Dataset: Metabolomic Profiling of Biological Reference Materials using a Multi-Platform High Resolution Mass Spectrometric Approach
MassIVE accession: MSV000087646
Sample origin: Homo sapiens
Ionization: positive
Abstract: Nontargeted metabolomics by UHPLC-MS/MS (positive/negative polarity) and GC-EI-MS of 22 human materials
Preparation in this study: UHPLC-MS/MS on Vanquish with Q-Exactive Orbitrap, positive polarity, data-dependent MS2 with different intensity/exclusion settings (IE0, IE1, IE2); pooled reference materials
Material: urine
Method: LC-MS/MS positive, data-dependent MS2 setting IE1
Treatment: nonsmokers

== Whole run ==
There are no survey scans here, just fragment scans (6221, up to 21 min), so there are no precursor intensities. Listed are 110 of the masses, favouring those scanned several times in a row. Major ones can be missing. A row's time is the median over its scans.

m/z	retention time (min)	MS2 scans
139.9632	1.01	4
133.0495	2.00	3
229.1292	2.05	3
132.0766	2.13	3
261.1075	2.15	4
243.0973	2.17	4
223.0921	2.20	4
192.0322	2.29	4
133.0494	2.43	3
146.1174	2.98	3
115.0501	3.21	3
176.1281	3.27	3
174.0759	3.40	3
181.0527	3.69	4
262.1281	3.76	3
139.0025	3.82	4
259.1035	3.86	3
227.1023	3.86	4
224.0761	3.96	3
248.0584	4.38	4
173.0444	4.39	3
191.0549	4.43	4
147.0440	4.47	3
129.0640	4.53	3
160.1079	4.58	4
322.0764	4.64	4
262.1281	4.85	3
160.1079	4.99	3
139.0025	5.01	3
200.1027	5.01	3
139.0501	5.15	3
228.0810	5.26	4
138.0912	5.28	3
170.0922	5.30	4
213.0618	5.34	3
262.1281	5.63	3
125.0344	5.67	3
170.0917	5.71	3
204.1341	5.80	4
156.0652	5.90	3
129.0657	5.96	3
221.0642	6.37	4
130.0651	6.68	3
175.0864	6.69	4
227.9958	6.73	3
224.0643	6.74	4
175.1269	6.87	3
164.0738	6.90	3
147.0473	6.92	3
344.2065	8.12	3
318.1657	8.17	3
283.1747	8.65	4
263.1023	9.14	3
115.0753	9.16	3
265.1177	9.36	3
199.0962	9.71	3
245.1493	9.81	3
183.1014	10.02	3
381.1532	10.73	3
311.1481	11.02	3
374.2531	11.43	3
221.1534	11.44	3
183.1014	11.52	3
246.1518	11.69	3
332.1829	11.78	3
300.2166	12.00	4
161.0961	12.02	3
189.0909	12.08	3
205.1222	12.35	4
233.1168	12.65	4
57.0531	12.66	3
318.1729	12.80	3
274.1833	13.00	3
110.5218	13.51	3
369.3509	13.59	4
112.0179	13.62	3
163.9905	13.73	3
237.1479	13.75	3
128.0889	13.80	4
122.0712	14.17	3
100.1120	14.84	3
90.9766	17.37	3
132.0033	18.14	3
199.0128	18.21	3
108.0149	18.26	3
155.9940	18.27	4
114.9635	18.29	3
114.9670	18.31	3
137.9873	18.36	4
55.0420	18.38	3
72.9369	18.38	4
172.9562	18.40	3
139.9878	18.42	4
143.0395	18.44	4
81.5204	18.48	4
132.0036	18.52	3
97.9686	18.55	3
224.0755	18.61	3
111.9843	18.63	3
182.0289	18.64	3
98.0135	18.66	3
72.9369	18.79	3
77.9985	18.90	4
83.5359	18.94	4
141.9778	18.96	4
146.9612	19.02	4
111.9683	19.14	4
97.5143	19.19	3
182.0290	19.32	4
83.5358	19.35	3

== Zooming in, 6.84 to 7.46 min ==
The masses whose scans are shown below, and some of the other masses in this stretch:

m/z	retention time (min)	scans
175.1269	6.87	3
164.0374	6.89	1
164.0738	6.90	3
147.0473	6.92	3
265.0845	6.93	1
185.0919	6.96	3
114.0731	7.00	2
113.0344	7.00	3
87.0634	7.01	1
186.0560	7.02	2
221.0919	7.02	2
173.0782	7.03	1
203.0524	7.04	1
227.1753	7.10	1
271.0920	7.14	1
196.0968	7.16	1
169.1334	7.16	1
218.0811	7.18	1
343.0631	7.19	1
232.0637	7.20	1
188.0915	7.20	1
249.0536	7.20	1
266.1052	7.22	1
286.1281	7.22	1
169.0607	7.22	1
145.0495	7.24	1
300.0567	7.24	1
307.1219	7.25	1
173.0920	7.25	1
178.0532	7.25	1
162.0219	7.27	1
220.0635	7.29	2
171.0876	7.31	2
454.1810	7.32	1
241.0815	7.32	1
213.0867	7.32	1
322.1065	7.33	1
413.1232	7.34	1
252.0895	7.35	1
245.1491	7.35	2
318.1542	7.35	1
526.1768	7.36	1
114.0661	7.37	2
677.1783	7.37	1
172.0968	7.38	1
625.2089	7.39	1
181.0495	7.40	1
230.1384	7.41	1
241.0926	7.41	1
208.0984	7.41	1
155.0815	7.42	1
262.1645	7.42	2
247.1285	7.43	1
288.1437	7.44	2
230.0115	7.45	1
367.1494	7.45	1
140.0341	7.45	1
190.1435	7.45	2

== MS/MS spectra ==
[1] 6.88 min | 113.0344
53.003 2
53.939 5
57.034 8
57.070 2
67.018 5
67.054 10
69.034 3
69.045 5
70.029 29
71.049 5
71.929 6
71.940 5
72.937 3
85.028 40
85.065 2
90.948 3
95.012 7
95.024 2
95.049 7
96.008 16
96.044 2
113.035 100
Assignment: Likely formula C4H4N2O2 ([M+H]+, ion C4H5N2O2+).

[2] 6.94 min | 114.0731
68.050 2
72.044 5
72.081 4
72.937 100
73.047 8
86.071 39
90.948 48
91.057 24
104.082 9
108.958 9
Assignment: Not annotated.

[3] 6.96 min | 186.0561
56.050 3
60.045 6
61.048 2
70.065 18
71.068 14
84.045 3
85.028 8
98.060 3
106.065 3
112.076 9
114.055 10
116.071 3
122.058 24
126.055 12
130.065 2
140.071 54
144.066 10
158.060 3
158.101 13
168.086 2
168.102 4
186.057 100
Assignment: Ion formula probably C6H13NNaO2S+. Another ion of the same compound would help confirm this.

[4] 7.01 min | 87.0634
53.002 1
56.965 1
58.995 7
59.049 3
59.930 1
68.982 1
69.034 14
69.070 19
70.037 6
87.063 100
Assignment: No annotation.

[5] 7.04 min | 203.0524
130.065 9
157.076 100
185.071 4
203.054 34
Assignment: Fragments with one fitting formula: 157.076 C10H9N2+, 130.065 C9H8N+.

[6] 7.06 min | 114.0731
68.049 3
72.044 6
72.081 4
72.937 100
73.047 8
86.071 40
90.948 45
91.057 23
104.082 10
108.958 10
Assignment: No annotation.

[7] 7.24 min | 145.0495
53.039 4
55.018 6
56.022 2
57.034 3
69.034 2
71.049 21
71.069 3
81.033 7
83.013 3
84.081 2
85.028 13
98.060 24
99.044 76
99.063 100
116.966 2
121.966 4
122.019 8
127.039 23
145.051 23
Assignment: Ion formula probably C6H9O4+.
Peak assignments:
m/z 145.051 precursor
m/z 127.039 C6H7O3+ (loss of H2O)
m/z 99.044 C5H7O2+ (loss of CH2O2)
m/z 85.028 C4H5O2+ (loss of C2H4O2)
m/z 81.033 C5H5O+ (loss of CH2O2 + H2O)
m/z 71.049 C4H7O+ (loss of C2H2O3)
m/z 55.018 C3H3O+ (loss of C3H6O3)

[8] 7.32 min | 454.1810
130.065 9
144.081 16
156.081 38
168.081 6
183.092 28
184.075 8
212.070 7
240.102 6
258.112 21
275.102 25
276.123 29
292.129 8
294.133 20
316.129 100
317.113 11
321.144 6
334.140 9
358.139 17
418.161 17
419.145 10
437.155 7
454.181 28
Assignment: Likely formula C20H27N3O9 ([M+H]+, ion C20H28N3O9+).
Peak assignments:
m/z 454.181 precursor
m/z 437.155 C20H25N2O9+ (loss of NH3)
m/z 419.145 C20H23N2O8+ (loss of H2O + NH3)
m/z 418.161 C20H24N3O7+ (loss of 2 H2O)
m/z 358.139 C18H20N3O5+
m/z 334.140 C16H20N3O5+
m/z 321.144 C16H21N2O5+
m/z 317.113 C16H17N2O5+
m/z 316.129 C16H18N3O4+
m/z 294.133 C15H20NO5+
m/z 292.129 C14H18N3O4+
m/z 276.123 C15H18NO4+
m/z 275.102 C14H15N2O4+
m/z 258.112 C15H16NO3+
m/z 240.102 C15H14NO2+
m/z 212.070 C13H10NO2+
m/z 184.075 C12H10NO+
m/z 183.092 C12H11N2+
m/z 168.081 C12H10N+
m/z 156.081 C11H10N+
m/z 144.081 C10H10N+
m/z 130.065 C9H8N+

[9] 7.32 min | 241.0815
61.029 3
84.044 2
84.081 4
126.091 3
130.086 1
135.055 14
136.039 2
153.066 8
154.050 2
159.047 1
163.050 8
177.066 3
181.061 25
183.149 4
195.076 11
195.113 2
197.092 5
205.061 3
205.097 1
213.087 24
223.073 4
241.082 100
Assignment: Likely formula C10H12N2O5 ([M+H]+, ion C10H13N2O5+).
Peak assignments:
m/z 241.082 precursor
m/z 213.087 C9H13N2O4+ (loss of CO)
m/z 205.061 C10H9N2O3+ (loss of 2 H2O)
m/z 197.092 C9H13N2O3+ (loss of CO2)
m/z 195.076 C9H11N2O3+ (loss of CH2O2)
m/z 181.061 C8H9N2O3+ (loss of C2H4O2)
m/z 177.066 C9H9N2O2+ (loss of CH2O2 + H2O)
m/z 163.050 C8H7N2O2+ (loss of C2H6O3)
m/z 154.050 C7H8NO3+ (loss of C3H5NO2)
m/z 153.066 C7H9N2O2+ (loss of C3H4O3)
m/z 136.039 C7H6NO2+
m/z 135.055 C7H7N2O+
m/z 126.091 C7H12NO+
m/z 84.081 C5H10N+
m/z 84.044 C4H6NO+
m/z 61.029 C2H5O2+

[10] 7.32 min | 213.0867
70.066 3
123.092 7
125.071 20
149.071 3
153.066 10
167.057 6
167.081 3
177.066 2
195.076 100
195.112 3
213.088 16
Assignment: Ion formula C9H13N2O4+; adduct and structure open.
Peak assignments:
m/z 213.088 precursor
m/z 195.076 C9H11N2O3+ (loss of H2O)
m/z 153.066 C7H9N2O2+ (loss of C2H4O2)
m/z 125.071 C6H9N2O+ (loss of C3H4O3)
m/z 123.092 C7H11N2+ (loss of C2H2O4)

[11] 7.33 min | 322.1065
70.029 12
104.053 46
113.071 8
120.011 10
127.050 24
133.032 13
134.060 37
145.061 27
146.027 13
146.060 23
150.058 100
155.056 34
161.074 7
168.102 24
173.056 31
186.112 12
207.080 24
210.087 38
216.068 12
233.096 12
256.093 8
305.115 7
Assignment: Likely formula C11H19N3O6S ([M+H]+, ion C11H20N3O6S+).
Peak assignments:
m/z 256.093 C10H14N3O5+
m/z 216.068 C9H14NO3S+
m/z 210.087 C9H12N3O3+
m/z 207.080 C7H15N2O3S+
m/z 186.112 C9H16NO3+
m/z 173.056 C6H9N2O4+
m/z 168.102 C9H14NO2+
m/z 161.074 C6H13N2OS+
m/z 150.058 C5H12NO2S+
m/z 146.060 C9H8NO+
m/z 146.027 C5H8NO2S+
m/z 145.061 C5H9N2O3+
m/z 134.060 C8H8NO+
m/z 133.032 C5H9O2S+
m/z 127.050 C5H7N2O2+
m/z 120.011 C3H6NO2S+
m/z 113.071 C5H9N2O+
m/z 104.053 C4H10NS+
m/z 70.029 C3H4NO+
Candidates for C11H19N3O6S [M+H]+, with the chance of each:
Asp-Gly-Met, CSCCC(NC(=O)CNC(=O)C(N)CC(=O)O)C(=O)O 10%
something else 90%

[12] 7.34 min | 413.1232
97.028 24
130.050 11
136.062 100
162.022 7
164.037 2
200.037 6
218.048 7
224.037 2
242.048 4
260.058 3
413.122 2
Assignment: Likely formula C15H20N6O6S ([M+H]+, ion C15H21N6O6S+).
Peak assignments:
m/z 413.122 precursor
m/z 218.048 C8H12NO4S+
m/z 200.037 C8H10NO3S+
m/z 162.022 C5H8NO3S+
m/z 136.062 C5H6N5+
m/z 130.050 C5H8NO3+
m/z 97.028 C5H5O2+
Candidates for C15H20N6O6S [M+H]+, with the chance of each:
CC(=O)NC(CSCC1OC(n2cnc3c(N)ncnc32)C(O)C1O)C(=O)O (in silico) 22%
something else 78%

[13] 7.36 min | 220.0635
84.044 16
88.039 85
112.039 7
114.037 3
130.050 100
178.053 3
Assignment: Ion formula C8H14NO4S+; adduct and structure open. Class: Carboxylic acids and derivatives.
Peak assignments:
m/z 130.050 C5H8NO3+ (loss of C3H6OS)
m/z 112.039 C5H6NO2+
m/z 88.039 C3H6NO2+
m/z 84.044 C4H6NO+

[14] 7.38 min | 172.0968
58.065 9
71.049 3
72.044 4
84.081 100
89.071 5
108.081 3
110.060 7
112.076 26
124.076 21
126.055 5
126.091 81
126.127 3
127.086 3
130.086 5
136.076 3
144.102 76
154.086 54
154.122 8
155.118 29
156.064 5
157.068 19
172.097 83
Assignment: Ion formula C8H14NO3+; adduct and structure open.
Peak assignments:
m/z 172.097 precursor
m/z 154.086 C8H12NO2+ (loss of H2O)
m/z 144.102 C7H14NO2+ (loss of CO)
m/z 130.086 C6H12NO2+ (loss of C2H2O)
m/z 126.091 C7H12NO+ (loss of CH2O2)
m/z 126.055 C6H8NO2+ (loss of C2H6O)
m/z 124.076 C7H10NO+ (loss of CH4O2)
m/z 112.076 C6H10NO+ (loss of C2H4O2)
m/z 110.060 C6H8NO+ (loss of C2H6O2)
m/z 84.081 C5H10N+ (loss of C3H4O3)
m/z 58.065 C3H8N+

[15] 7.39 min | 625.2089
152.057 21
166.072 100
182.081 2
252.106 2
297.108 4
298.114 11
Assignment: Candidate ion formulas, none certain: C25H33N6O13+, score 0.25. Fragments with one fitting formula: 166.072 C6H8N5O+.

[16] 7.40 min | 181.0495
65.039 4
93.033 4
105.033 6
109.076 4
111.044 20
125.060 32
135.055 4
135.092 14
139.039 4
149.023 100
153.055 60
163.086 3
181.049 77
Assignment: Ion formula C9H9O4+; adduct and structure open.
Peak assignments:
m/z 181.049 precursor
m/z 153.055 C8H9O3+ (loss of CO)
m/z 149.023 C8H5O3+ (loss of CH4O)
m/z 139.039 C7H7O3+ (loss of C2H2O)
m/z 125.060 C7H9O2+ (loss of C2O2)
m/z 111.044 C6H7O2+ (loss of C3H2O2)
m/z 105.033 C7H5O+ (loss of C2H4O3)
m/z 93.033 C6H5O+ (loss of C3H4O3)

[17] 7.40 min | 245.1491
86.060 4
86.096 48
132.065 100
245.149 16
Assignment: [M+H]+ of C11H20N2O4; probably CC(C)CC(N)C(=O)N1CC(O)CC1C(=O)O or a near isomer. Class: Carboxylic acids and derivatives.
Peak assignments:
m/z 245.149 precursor
m/z 132.065 C5H10NO3+
m/z 86.096 C5H12N+

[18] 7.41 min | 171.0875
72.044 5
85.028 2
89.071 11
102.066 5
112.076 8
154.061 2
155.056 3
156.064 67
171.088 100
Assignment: Ion formula C6H11N4O2+; adduct and structure open.
Peak assignments:
m/z 171.088 precursor
m/z 156.064 C5H8N4O2+•
m/z 155.056 C5H7N4O2+ (loss of CH4)
m/z 102.066 C3H8N3O+ (loss of C3H3NO)
m/z 89.071 C3H9N2O+ (loss of C3H2N2O)
m/z 72.044 C3H6NO+ (loss of C3H5N3O)

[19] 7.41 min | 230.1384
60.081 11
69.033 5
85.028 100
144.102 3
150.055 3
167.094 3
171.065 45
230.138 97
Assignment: Lipid: CAR 4:1 (C11H19NO4, [M+H]+).
Peak assignments:
m/z 230.138 precursor
m/z 171.065 C8H11O4+ (loss of C3H9N)
m/z 85.028 C4H5O2+
m/z 69.033 C4H5O+
m/z 60.081 C3H10N+

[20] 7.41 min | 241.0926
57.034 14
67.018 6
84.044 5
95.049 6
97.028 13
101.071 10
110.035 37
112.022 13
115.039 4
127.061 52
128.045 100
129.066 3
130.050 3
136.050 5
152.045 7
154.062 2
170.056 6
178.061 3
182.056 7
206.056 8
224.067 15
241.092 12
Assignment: Ion formula C9H13N4O4+; adduct and structure open.
Peak assignments:
m/z 241.092 precursor
m/z 224.067 C9H10N3O4+ (loss of NH3)
m/z 206.056 C9H8N3O3+ (loss of H2O + NH3)
m/z 182.056 C7H8N3O3+ (loss of C2H5NO)
m/z 170.056 C6H8N3O3+ (loss of C3H5NO)
m/z 152.045 C6H6N3O2+ (loss of C3H7NO2)
m/z 136.050 C6H6N3O+
m/z 128.045 C4H6N3O2+
m/z 127.061 C4H7N4O+
m/z 110.035 C4H4N3O+
m/z 101.071 C4H9N2O+
m/z 97.028 C5H5O2+
m/z 95.049 C6H7O+
m/z 84.044 C4H6NO+
m/z 67.018 C4H3O+
m/z 57.034 C3H5O+

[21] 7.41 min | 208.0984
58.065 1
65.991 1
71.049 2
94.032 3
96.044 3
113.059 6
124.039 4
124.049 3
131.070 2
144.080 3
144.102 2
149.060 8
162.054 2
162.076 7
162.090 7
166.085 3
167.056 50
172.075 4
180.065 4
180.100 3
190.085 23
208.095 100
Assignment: Fragments with one fitting formula: 113.059 C6H9O2+, 96.044 C5H6NO+.

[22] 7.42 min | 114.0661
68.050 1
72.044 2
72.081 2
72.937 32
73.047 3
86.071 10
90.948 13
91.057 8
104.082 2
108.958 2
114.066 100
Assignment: Ion formula probably C4H8N3O+. May be an in-source fragment.

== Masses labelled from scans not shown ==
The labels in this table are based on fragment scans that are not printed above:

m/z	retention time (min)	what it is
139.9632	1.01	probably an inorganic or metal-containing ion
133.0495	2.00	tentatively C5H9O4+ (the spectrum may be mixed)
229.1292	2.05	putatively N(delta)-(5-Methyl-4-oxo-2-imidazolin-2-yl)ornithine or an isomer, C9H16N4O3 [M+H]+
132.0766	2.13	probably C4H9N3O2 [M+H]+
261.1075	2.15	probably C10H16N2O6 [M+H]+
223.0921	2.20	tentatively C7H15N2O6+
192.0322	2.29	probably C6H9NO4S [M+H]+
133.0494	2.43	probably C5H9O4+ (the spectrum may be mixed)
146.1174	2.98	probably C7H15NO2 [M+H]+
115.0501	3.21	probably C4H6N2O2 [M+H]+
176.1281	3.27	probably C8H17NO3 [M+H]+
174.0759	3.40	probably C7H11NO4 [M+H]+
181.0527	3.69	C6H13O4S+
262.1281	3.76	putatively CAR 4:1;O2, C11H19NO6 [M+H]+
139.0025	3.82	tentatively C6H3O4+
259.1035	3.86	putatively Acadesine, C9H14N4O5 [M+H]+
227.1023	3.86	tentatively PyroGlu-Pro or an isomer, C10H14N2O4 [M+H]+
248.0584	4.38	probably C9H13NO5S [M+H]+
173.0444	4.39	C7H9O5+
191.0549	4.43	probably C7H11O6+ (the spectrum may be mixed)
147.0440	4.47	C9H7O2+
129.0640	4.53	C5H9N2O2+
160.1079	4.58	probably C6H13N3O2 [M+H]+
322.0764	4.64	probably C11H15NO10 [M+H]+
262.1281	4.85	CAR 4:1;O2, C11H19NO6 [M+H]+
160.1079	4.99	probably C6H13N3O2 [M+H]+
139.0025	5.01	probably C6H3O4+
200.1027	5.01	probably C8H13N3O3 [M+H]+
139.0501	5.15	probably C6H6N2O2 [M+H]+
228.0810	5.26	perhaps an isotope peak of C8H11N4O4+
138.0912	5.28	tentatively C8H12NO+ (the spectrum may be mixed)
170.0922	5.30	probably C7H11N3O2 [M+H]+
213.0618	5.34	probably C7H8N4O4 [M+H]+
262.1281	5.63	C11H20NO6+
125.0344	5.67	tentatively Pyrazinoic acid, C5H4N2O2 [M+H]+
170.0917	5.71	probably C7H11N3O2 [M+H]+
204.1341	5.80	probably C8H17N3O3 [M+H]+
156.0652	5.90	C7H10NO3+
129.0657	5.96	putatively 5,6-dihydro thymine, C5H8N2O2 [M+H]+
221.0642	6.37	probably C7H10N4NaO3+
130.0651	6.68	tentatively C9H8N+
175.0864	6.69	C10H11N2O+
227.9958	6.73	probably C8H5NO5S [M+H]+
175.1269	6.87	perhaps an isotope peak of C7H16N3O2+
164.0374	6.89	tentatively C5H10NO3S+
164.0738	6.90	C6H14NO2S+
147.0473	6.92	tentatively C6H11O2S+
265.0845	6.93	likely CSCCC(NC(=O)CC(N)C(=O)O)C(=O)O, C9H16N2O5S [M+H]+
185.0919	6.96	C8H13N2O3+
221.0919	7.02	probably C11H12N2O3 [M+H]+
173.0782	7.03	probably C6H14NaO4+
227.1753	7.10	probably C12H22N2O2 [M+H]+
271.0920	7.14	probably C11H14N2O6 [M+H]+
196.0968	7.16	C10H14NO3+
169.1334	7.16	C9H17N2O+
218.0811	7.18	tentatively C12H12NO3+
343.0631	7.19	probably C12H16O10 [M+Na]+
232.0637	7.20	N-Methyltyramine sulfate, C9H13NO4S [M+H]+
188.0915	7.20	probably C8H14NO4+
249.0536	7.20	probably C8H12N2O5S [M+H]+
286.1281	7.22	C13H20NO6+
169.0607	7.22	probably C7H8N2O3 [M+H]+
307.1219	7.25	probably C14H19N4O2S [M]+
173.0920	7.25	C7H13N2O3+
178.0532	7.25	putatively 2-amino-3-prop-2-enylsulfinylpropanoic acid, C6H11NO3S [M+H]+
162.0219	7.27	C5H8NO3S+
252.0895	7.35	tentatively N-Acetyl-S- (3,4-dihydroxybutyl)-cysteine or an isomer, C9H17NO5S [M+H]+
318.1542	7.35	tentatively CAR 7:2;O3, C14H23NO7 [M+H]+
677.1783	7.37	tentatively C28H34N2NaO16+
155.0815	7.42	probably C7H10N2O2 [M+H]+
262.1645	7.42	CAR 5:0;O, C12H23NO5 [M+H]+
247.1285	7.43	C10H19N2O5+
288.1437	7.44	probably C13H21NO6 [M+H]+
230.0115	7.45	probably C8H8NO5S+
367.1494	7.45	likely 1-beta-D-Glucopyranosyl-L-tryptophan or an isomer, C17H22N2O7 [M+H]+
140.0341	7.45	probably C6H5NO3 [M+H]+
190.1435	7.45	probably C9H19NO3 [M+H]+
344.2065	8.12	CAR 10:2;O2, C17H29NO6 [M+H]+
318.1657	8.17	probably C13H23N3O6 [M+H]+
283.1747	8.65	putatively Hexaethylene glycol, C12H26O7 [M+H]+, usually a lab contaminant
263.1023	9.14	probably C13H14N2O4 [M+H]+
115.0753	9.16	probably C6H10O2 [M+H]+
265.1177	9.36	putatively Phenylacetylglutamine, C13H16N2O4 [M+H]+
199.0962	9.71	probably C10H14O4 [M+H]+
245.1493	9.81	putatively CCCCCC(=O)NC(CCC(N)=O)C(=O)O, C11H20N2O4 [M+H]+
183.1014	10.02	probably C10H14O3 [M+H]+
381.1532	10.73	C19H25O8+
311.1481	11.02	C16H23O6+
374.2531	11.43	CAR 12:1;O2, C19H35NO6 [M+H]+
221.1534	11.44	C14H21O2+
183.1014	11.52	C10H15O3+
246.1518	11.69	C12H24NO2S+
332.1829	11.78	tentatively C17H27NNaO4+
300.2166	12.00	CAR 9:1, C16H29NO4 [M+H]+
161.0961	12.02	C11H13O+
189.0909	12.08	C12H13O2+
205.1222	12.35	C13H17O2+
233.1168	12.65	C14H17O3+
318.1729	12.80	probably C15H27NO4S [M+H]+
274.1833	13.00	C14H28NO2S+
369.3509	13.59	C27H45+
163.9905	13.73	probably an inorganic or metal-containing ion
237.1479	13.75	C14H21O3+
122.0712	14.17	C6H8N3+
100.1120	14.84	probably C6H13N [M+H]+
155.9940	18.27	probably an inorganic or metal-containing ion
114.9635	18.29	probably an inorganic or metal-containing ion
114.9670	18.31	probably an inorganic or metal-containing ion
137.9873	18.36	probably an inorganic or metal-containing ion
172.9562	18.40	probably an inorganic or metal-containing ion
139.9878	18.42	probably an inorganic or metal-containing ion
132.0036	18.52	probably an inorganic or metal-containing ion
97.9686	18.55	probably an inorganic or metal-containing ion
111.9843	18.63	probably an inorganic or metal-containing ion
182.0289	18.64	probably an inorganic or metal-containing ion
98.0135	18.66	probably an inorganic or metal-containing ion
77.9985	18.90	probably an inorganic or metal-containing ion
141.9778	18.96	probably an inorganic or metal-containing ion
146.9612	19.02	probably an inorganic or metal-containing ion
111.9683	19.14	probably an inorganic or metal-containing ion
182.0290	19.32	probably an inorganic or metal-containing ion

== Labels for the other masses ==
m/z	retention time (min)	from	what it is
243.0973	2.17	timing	probably [M+H-H2O]+ of the molecule that gives 261.1075 (C10H16N2O6)
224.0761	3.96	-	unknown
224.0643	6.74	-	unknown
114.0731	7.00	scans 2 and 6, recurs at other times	unknown (perhaps background, or a peak's tail)
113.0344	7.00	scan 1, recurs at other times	probably C4H4N2O2 [M+H]+ (perhaps background, or a peak's tail)
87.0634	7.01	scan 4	unknown
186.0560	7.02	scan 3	tentatively C6H13NNaO2S+
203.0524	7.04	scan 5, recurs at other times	unknown (perhaps background, or a peak's tail)
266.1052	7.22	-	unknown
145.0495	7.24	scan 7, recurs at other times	tentatively C6H9O4+ (perhaps background, or a peak's tail)
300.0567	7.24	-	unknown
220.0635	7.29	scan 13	C8H14NO4S+
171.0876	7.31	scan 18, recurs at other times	C6H11N4O2+ (perhaps background, or a peak's tail)
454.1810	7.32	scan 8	probably C20H27N3O9 [M+H]+
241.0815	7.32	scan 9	probably C10H12N2O5 [M+H]+
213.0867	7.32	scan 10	C9H13N2O4+
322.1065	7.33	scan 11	probably C11H19N3O6S [M+H]+
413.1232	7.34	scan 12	probably C15H20N6O6S [M+H]+
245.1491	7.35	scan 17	likely CC(C)CC(N)C(=O)N1CC(O)CC1C(=O)O or an isomer, C11H20N2O4 [M+H]+
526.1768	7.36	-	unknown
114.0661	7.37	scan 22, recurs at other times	tentatively C4H8N3O+ (perhaps background, or a peak's tail)
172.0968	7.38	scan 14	C8H14NO3+
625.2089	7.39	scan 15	unknown
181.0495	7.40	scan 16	C9H9O4+
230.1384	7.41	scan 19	CAR 4:1, C11H19NO4 [M+H]+
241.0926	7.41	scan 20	C9H13N4O4+
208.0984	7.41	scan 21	unknown
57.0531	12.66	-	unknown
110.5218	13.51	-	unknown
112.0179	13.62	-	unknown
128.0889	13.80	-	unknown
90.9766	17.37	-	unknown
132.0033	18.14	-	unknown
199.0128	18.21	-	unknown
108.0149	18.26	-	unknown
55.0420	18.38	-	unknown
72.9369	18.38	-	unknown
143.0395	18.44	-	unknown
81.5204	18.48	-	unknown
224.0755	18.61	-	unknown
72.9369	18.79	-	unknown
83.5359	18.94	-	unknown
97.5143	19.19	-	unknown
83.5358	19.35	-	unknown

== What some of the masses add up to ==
- At 2.15 min, 2 masses probably come from one molecule, C10H16N2O6: 261.1075 [M+H]+ and 243.0973 [M+H-H2O]+.